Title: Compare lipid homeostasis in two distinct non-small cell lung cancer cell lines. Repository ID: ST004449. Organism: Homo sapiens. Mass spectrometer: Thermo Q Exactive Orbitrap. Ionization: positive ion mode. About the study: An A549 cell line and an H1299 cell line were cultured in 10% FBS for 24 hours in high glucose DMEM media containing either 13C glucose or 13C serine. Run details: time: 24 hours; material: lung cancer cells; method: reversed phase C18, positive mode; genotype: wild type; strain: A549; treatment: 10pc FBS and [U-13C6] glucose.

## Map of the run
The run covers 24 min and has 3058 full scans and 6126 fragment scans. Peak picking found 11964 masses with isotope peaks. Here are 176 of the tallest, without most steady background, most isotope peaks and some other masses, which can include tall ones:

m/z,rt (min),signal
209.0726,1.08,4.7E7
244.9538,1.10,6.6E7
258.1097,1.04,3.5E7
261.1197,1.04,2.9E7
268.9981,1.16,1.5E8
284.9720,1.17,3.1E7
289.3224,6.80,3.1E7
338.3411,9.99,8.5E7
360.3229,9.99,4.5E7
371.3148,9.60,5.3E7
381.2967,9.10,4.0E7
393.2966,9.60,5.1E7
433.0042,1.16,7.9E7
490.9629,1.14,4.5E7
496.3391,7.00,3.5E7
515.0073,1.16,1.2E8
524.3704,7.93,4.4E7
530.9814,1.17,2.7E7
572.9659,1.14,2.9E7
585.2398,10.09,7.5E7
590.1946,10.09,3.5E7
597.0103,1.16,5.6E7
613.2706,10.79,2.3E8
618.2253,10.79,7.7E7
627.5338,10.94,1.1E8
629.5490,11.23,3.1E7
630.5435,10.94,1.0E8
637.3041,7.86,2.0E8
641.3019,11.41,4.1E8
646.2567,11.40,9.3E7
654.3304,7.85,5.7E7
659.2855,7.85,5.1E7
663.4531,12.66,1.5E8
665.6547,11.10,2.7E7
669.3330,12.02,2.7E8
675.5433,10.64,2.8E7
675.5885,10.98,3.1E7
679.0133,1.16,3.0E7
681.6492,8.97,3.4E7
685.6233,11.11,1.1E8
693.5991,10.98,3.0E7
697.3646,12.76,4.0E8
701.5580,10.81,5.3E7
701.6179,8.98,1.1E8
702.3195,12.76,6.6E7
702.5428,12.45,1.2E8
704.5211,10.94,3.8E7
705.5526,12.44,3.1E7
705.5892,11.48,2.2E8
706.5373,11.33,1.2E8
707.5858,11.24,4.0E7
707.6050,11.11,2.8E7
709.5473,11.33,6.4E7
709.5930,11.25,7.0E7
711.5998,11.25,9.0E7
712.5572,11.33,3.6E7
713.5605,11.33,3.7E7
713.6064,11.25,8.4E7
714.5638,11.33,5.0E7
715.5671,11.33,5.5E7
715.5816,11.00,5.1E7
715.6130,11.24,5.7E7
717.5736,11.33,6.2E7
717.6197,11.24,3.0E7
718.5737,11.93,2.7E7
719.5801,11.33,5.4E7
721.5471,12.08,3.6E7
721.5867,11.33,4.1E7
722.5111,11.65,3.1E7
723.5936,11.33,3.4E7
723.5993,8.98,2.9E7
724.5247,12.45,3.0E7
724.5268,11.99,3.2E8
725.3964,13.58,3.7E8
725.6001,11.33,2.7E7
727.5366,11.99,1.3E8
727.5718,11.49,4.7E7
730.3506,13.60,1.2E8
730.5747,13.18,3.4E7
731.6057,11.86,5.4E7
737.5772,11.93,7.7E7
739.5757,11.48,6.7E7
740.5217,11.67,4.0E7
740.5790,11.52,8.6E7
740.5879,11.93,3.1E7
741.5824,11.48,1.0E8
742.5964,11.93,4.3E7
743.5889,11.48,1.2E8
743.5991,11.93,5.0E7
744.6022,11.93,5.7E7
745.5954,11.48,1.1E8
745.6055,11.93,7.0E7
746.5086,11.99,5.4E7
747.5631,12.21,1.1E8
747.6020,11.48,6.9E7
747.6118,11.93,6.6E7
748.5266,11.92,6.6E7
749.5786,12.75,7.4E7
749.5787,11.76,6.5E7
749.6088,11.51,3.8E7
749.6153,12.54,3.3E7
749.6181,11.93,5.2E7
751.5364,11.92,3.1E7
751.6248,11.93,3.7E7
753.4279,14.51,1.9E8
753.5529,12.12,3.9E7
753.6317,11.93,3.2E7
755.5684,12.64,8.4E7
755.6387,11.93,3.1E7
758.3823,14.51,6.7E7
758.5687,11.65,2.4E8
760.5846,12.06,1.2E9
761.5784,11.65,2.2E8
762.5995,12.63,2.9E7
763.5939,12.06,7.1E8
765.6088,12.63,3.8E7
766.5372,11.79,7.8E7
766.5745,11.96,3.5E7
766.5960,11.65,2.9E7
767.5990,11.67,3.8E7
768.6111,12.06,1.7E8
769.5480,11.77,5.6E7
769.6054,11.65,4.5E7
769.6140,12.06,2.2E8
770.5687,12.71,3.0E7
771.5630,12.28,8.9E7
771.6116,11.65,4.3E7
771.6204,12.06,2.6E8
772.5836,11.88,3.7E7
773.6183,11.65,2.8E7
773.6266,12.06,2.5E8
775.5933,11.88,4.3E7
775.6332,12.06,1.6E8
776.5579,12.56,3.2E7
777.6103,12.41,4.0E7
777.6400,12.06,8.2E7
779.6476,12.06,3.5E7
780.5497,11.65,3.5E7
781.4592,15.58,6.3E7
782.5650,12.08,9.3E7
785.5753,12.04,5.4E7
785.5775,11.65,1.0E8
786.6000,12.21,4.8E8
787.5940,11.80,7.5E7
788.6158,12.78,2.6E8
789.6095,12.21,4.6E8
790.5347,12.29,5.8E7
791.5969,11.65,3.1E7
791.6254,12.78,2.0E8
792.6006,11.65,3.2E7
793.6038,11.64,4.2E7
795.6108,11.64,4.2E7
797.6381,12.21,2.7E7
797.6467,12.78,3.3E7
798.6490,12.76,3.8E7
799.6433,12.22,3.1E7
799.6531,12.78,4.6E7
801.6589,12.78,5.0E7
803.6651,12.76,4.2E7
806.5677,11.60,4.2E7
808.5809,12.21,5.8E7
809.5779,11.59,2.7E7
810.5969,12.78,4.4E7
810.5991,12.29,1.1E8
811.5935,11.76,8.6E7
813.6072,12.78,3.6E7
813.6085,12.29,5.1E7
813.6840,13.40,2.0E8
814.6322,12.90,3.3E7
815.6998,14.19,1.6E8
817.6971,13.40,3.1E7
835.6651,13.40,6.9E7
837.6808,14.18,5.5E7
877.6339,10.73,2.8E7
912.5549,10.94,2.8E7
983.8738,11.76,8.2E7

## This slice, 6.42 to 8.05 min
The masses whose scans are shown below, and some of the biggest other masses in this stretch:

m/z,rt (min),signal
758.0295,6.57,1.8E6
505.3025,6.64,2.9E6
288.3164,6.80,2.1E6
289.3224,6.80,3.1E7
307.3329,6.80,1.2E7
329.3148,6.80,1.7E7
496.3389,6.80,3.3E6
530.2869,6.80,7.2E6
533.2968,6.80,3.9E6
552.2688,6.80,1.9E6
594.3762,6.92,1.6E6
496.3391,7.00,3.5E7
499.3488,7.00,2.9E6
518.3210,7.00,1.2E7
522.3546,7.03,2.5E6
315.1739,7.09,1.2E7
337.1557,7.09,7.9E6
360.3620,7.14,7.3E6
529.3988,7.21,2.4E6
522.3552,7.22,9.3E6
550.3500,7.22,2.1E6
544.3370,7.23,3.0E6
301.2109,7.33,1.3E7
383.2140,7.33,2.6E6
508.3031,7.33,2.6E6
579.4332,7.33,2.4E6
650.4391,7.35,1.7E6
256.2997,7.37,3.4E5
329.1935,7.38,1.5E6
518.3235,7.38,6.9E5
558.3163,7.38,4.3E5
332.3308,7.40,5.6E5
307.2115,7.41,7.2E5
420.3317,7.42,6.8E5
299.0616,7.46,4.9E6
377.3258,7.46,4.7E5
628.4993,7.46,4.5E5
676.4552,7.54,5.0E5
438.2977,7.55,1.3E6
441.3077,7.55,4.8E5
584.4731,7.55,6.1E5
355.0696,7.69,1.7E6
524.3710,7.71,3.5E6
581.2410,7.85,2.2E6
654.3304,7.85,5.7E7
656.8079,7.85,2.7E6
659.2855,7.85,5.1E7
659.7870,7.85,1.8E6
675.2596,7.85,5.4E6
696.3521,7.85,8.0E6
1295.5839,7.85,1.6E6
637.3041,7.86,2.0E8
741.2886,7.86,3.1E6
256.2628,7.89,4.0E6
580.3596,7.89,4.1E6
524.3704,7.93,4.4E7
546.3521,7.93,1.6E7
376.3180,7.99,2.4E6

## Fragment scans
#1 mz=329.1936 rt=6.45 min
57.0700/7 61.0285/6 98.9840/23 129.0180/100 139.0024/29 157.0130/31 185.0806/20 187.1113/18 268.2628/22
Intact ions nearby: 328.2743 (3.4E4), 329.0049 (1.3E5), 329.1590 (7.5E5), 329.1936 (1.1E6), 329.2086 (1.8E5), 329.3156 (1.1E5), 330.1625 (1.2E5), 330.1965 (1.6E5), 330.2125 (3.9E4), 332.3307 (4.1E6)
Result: Fragments with one fitting formula: 129.0180 C5H5O4+, 61.0285 C2H5O2+, 57.0700 C4H9+. The spectrum may be mixed.

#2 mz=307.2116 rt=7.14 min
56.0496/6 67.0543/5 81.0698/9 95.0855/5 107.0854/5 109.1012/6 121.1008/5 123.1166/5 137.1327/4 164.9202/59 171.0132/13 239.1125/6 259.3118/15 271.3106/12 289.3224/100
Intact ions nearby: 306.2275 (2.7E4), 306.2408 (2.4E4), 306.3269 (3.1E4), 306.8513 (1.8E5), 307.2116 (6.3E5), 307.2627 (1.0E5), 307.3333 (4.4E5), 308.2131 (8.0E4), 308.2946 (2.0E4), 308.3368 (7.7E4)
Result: Fragments with one fitting formula: 95.0855 C7H11+, 81.0698 C6H9+, 67.0543 C5H7+, 56.0496 C3H6N+. The spectrum may be mixed.

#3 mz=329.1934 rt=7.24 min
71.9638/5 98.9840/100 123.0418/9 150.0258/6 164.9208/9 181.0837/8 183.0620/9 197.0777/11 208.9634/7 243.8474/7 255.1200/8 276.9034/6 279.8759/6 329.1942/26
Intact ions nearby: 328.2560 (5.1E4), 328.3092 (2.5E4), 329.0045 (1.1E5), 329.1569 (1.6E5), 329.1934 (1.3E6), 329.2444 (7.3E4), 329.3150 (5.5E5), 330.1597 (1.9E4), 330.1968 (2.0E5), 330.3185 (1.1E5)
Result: Candidate ion formulas, none certain: C15H30NaO6+, score 0.27.

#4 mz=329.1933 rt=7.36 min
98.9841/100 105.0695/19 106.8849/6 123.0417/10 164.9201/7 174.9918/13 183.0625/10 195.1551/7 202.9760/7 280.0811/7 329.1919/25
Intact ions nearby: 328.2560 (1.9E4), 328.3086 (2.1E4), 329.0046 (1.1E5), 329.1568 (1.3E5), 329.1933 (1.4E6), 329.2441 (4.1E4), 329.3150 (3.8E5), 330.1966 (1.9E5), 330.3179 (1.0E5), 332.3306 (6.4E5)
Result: Candidate ion formulas, none certain: C15H30NaO6+, score 0.26. Fragments with one fitting formula: 105.0695 C8H9+.

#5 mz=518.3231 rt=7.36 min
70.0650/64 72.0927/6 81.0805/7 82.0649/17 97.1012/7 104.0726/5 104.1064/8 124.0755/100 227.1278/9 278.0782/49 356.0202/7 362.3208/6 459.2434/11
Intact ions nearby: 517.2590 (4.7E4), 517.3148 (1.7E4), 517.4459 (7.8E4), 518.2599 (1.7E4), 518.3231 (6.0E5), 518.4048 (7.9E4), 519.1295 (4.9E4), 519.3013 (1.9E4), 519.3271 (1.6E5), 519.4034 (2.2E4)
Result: Tentatively the lipid LPC 16:0 (C24H50NO7P, [M+Na]+). This scan alone may not settle the call.
Peak formulas, by exact mass: m/z 70.0650 C4H8N+; m/z 82.0649 C5H8N+; m/z 97.1012 C7H13+; m/z 104.1064 C5H14NO+; m/z 124.0755 C7H10NO+; m/z 227.1278 C12H19O4+

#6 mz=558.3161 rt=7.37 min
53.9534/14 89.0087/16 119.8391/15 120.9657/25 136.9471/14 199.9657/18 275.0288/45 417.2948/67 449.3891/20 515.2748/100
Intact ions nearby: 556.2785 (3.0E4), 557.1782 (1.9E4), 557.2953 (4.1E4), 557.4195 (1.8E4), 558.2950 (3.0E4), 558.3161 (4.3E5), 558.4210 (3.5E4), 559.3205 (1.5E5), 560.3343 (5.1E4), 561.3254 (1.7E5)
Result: Composition C26H50NNaO8P+; not identified further. This ion alone may not settle the call.

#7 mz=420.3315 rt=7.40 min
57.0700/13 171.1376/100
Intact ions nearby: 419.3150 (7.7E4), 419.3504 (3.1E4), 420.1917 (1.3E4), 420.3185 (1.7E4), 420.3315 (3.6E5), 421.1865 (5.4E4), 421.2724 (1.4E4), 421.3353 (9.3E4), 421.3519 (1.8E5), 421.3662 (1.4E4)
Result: Likely Triethylene glycol bis(2-ethylhexanoate), CCCCC(CC)C(=O)OCCOCCOCCOC(=O)C(CC)CCCC (C22H42O6, [M+NH4]+).
Candidates for C22H42O6 [M+NH4]+, with the chance of each: Triethylene glycol bis(2-ethylhexanoate), CCCCC(CC)C(=O)OCCOCCOCCOC(=O)C(CC)CCCC, p=0.86; something else, p=0.14
Peak formulas, by exact mass: m/z 57.0700 C4H9+; m/z 171.1376 C10H19O2+

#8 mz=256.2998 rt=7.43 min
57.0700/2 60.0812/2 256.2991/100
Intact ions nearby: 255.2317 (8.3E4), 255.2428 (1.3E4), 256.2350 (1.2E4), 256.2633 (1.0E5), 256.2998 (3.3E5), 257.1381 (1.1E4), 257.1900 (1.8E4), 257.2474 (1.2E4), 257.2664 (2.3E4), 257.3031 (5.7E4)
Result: Tentatively Trimethyltetradecylammonium, CCCCCCCCCCCCCC[N+](C)(C)C or a related isomer (C17H38N, [M]+). Class: Organonitrogen compounds. This scan alone may not settle the call.
Peak formulas, by exact mass: m/z 57.0700 C4H9+; m/z 60.0812 C3H10N+; m/z 256.2991 C17H38N+ (precursor)

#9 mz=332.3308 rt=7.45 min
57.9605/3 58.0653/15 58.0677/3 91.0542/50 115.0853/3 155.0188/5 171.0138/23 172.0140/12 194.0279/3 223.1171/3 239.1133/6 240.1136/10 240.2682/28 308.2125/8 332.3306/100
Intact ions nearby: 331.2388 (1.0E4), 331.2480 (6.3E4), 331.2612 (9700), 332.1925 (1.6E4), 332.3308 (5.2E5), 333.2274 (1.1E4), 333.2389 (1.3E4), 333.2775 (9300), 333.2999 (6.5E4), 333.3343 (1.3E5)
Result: Tentatively Benzyl-dimethyl-tetradecylammonium, CCCCCCCCCCCCCC[N+](C)(C)Cc1ccccc1 or a related isomer (C23H42N, [M]+). Class: Benzene and substituted derivatives.
Peak formulas, by exact mass: m/z 58.0653 C3H8N+; m/z 91.0542 C7H7+; m/z 240.2682 C16H34N+; m/z 332.3306 C23H42N+ (precursor)

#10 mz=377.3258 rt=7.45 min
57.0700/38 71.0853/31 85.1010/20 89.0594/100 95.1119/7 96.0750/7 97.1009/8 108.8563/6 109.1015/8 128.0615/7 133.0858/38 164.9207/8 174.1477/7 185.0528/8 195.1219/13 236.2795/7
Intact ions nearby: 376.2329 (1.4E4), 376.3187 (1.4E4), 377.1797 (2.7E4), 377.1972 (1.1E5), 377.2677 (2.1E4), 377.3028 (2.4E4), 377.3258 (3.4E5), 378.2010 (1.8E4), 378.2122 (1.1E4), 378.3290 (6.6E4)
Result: Tentatively 2-[2-[2-(2-tridecoxyethoxy)ethoxy]ethoxy]ethanol, CCCCCCCCCCCCCOCCOCCOCCOCCO or a related isomer (C21H44O5, [M+H]+). Class: Organooxygen compounds.
Candidates for C21H44O5 [M+H]+, with the chance of each: 2-[2-[2-(2-tridecoxyethoxy)ethoxy]ethoxy]ethanol, CCCCCCCCCCCCCOCCOCCOCCOCCO, p=0.34; something else, p=0.66
Peak formulas, by exact mass: m/z 57.0700 C4H9+; m/z 71.0853 C5H11+; m/z 85.1010 C6H13+; m/z 97.1009 C7H13+; m/z 109.1015 C8H13+; m/z 195.1219 C8H19O5+

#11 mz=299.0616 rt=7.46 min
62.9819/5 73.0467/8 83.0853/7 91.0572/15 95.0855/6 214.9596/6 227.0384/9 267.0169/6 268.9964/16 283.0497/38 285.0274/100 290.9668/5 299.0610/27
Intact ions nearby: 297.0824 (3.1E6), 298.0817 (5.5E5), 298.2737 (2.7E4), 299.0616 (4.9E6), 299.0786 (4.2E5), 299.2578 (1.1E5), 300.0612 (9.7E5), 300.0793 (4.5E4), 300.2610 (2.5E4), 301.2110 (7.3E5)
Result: Fragments with one fitting formula: 95.0855 C7H11+, 83.0853 C6H11+.

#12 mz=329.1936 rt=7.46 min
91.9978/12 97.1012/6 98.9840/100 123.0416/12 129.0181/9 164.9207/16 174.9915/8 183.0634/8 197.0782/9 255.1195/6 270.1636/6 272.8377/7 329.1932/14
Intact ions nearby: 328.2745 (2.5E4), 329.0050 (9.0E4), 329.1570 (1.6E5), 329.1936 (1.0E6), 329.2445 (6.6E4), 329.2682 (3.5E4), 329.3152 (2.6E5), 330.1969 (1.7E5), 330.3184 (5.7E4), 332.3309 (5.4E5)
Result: Candidate ion formulas, none certain: C15H30NaO6+, score 0.10. Fragments with one fitting formula: 129.0181 C5H5O4+, 97.1012 C7H13+.

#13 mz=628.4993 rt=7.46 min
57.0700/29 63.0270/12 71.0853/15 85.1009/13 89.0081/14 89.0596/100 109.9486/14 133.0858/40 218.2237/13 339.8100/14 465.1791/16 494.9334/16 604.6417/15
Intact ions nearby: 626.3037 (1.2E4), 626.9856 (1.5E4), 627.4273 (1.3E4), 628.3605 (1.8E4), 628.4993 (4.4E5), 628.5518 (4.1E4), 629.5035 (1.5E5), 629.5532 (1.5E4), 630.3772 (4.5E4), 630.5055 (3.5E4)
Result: C32H70NO10+; most likely C32H66O10 as [M+NH4]+. No structure assigned. Class: Organooxygen compounds. This scan alone may not settle the call.
Candidates for C32H66O10 [M+NH4]+, with the chance of each: CCCCCCCCCCCCCCOCCOCCOCCOCCOCCOCCOCCOCCOCCO, p=0.45; something else, p=0.55
Peak formulas, by exact mass: m/z 57.0700 C4H9+; m/z 71.0853 C5H11+; m/z 85.1009 C6H13+; m/z 89.0596 C4H9O2+; m/z 133.0858 C6H13O3+

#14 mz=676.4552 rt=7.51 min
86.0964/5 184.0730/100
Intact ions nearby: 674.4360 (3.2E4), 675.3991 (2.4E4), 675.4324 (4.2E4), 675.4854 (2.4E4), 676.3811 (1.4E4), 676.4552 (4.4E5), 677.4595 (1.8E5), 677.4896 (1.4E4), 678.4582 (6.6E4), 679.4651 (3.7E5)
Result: Tentatively the lipid PS 29:0 (C35H68NO10P, [M+H-H2O]+).
Peak formulas, by exact mass: m/z 86.0964 C5H12N+; m/z 184.0730 C5H15NO4P+

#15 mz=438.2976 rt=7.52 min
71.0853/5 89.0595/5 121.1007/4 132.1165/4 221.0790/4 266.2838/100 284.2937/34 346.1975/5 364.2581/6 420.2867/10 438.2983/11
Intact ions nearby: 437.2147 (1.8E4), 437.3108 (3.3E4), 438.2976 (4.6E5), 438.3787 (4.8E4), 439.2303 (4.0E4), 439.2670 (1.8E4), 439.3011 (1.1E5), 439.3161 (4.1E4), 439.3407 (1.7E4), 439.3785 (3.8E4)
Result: [M+H]+ of LPE O-16:1, C21H44NO6P.
Peak formulas, by exact mass: m/z 71.0853 C5H11+; m/z 121.1007 C9H13+; m/z 266.2838 C18H36N+; m/z 284.2937 C18H38NO+; m/z 420.2867 C21H43NO5P+; m/z 438.2983 C21H45NO6P+ (precursor)

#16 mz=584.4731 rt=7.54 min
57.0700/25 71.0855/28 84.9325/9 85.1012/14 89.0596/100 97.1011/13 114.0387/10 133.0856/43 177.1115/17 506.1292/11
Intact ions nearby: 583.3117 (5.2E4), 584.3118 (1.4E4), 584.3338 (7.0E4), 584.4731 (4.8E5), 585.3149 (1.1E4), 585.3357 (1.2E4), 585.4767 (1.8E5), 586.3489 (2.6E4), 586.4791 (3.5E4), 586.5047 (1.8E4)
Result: Tentatively CCCCCCCCCCCCCCOCCOCCOCCOCCOCCOCCOCCOCCO or a related isomer (C30H62O9, [M+NH4]+). Class: Organooxygen compounds.
Peak formulas, by exact mass: m/z 57.0700 C4H9+; m/z 71.0855 C5H11+; m/z 85.1012 C6H13+; m/z 89.0596 C4H9O2+; m/z 97.1011 C7H13+; m/z 133.0856 C6H13O3+; m/z 177.1115 C8H17O4+

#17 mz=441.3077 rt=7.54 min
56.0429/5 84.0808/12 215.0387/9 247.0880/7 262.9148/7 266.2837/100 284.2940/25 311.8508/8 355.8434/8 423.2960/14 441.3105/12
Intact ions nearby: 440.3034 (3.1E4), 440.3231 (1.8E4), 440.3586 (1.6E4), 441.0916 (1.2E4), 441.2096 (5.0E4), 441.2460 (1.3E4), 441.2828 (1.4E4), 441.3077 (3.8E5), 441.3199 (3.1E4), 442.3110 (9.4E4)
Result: Candidate ion formulas, none certain: C20H46N2O6P+, score 0.40; C22H41N4O5+, score 0.40. Precursor loses H2O to 423.2960. Fragments with one fitting formula: 84.0808 C5H10N+.

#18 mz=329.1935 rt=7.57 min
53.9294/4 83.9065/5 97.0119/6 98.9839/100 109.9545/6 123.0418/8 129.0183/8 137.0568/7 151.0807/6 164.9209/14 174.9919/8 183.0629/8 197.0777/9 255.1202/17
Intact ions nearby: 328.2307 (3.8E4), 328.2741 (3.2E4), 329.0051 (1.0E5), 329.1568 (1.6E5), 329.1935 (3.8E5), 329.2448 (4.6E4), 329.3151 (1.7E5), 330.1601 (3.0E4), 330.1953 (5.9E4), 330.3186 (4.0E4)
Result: Candidate ion formulas, none certain: C15H30NaO6+, score 0.24. Fragments with one fitting formula: 129.0183 C5H5O4+. The spectrum may be mixed.

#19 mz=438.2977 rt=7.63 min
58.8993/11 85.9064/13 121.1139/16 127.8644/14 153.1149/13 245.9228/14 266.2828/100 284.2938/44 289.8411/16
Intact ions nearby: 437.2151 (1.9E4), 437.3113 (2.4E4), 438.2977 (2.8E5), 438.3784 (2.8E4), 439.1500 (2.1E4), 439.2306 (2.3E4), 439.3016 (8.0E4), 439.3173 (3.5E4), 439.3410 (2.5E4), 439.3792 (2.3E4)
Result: Likely the lipid LPE O-16:1 (C21H44NO6P, [M+H]+). This scan alone may not settle the call.
Peak formulas, by exact mass: m/z 266.2828 C18H36N+; m/z 284.2938 C18H38NO+

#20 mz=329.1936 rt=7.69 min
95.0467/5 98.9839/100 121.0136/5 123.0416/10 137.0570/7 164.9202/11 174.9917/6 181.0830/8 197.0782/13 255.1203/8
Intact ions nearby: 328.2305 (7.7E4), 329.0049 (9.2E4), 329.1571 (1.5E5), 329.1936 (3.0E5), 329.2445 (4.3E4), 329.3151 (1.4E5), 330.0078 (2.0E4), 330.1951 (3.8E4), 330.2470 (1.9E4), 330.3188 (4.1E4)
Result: Candidate ion formulas, none certain: C15H30NaO6+, score 0.15. The spectrum may be mixed.

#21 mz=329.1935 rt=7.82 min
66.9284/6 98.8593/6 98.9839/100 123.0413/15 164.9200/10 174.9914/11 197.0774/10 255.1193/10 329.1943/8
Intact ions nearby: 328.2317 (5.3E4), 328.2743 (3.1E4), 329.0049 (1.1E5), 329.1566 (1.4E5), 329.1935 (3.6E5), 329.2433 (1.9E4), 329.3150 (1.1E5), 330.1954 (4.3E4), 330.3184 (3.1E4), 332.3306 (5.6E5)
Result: Candidate ion formulas, none certain: C15H30NaO6+, score 0.16. The spectrum may be mixed.

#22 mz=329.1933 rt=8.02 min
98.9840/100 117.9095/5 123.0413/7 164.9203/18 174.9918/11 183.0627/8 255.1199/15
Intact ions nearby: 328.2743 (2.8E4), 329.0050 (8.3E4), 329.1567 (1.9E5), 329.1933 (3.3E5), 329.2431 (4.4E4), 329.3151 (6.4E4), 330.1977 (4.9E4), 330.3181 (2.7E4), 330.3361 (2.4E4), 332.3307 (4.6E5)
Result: Candidate ion formulas, none certain: C15H30NaO6+, score 0.19. The spectrum may be mixed.

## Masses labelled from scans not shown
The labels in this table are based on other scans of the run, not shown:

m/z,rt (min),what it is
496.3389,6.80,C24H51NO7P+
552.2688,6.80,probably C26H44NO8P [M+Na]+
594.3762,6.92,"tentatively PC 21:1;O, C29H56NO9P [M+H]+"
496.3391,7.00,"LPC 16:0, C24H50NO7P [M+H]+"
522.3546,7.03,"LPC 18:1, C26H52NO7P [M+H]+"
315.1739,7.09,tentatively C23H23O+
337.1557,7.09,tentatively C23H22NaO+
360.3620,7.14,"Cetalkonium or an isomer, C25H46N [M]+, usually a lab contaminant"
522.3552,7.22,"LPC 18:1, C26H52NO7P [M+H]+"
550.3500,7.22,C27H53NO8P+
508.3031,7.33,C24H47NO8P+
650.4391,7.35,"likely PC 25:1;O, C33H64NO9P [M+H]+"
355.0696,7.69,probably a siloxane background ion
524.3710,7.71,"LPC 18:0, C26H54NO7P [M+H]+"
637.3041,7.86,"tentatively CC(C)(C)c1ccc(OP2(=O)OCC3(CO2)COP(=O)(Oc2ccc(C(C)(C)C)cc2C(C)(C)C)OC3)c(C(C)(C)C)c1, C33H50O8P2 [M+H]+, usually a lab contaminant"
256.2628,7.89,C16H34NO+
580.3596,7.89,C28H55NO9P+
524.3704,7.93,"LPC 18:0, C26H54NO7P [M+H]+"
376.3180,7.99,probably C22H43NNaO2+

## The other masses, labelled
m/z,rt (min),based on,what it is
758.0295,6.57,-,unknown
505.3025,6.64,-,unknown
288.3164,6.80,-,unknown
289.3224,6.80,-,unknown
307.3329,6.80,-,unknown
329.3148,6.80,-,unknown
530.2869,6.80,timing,probably [M+H]+ of the molecule that gives 552.2688 (C26H44NO8P)
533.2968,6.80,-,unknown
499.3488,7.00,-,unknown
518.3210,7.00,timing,probably [M+Na]+ of the molecule that gives 496.3391 (LPC 16:0)
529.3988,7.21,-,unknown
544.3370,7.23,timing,probably [M+Na]+ of the molecule that gives 522.3552 (LPC 18:1)
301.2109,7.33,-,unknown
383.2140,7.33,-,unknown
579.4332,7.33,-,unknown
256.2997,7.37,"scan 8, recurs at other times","tentatively Trimethyltetradecylammonium or an isomer, C17H38N [M]+, usually a lab contaminant (perhaps background, or a peak's tail)"
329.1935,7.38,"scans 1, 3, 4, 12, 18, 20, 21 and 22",unknown
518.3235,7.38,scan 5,"tentatively LPC 16:0, C24H50NO7P [M+Na]+"
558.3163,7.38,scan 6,probably C26H50NNaO8P+
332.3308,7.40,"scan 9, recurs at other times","tentatively Benzyl-dimethyl-tetradecylammonium or an isomer, C23H42N [M]+, usually a lab contaminant (perhaps background, or a peak's tail)"
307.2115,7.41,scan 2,unknown
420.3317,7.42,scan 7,"likely Triethylene glycol bis(2-ethylhexanoate), C22H42O6 [M+NH4]+, usually a lab contaminant"
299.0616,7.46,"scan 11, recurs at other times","unknown (perhaps background, or a peak's tail)"
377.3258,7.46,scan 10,"tentatively 2-[2-[2-(2-tridecoxyethoxy)ethoxy]ethoxy]ethanol or an isomer, C21H44O5 [M+H]+, usually a lab contaminant"
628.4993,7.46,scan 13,probably C32H66O10 [M+NH4]+
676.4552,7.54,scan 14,"tentatively PS 29:0, C35H68NO10P [M+H-H2O]+"
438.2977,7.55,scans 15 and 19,"LPE O-16:1, C21H44NO6P [M+H]+"
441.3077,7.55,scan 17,unknown
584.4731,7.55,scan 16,"tentatively CCCCCCCCCCCCCCOCCOCCOCCOCCOCCOCCOCCOCCO or an isomer, C30H62O9 [M+NH4]+, usually a lab contaminant"
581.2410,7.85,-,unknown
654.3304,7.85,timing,"probably [M+NH4]+ of the molecule that gives 637.3041 (C33H50O8P2), usually a lab contaminant"
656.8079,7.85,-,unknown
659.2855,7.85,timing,"probably [M+Na]+ of the molecule that gives 637.3041 (C33H50O8P2), usually a lab contaminant"
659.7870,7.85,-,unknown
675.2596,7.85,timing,"probably [M+K]+ of the molecule that gives 637.3041 (C33H50O8P2), usually a lab contaminant"
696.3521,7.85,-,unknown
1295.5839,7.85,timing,"probably [2M+Na]+ of the molecule that gives 637.3041 (C33H50O8P2), usually a lab contaminant"
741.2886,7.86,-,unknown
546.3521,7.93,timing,probably [M+Na]+ of the molecule that gives 524.3704 (LPC 18:0)

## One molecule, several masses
- At 6.80 min, 2 masses probably come from one molecule, C26H44NO8P: 552.2688 [M+Na]+ and 530.2869 [M+H]+.
- At 7.00 min, 2 masses probably come from one molecule, LPC 16:0 (C24H50NO7P): 496.3391 [M+H]+ and 518.3210 [M+Na]+.
- At 7.22 min, 2 masses probably come from one molecule, LPC 18:1 (C26H52NO7P): 522.3552 [M+H]+ and 544.3370 [M+Na]+.
- At 7.86 min, 5 masses probably come from one molecule, tentatively CC(C)(C)c1ccc(OP2(=O)OCC3(CO2)COP(=O)(Oc2ccc(C(C)(C)C)cc2C(C)(C)C)OC3)c(C(C)(C)C)c1 (C33H50O8P2), usually a lab contaminant: 637.3041 [M+H]+, 659.2855 [M+Na]+, 654.3304 [M+NH4]+, 675.2596 [M+K]+ and 1295.5839 [2M+Na]+.
- At 7.93 min, 2 masses probably come from one molecule, LPC 18:0 (C26H54NO7P): 524.3704 [M+H]+ and 546.3521 [M+Na]+.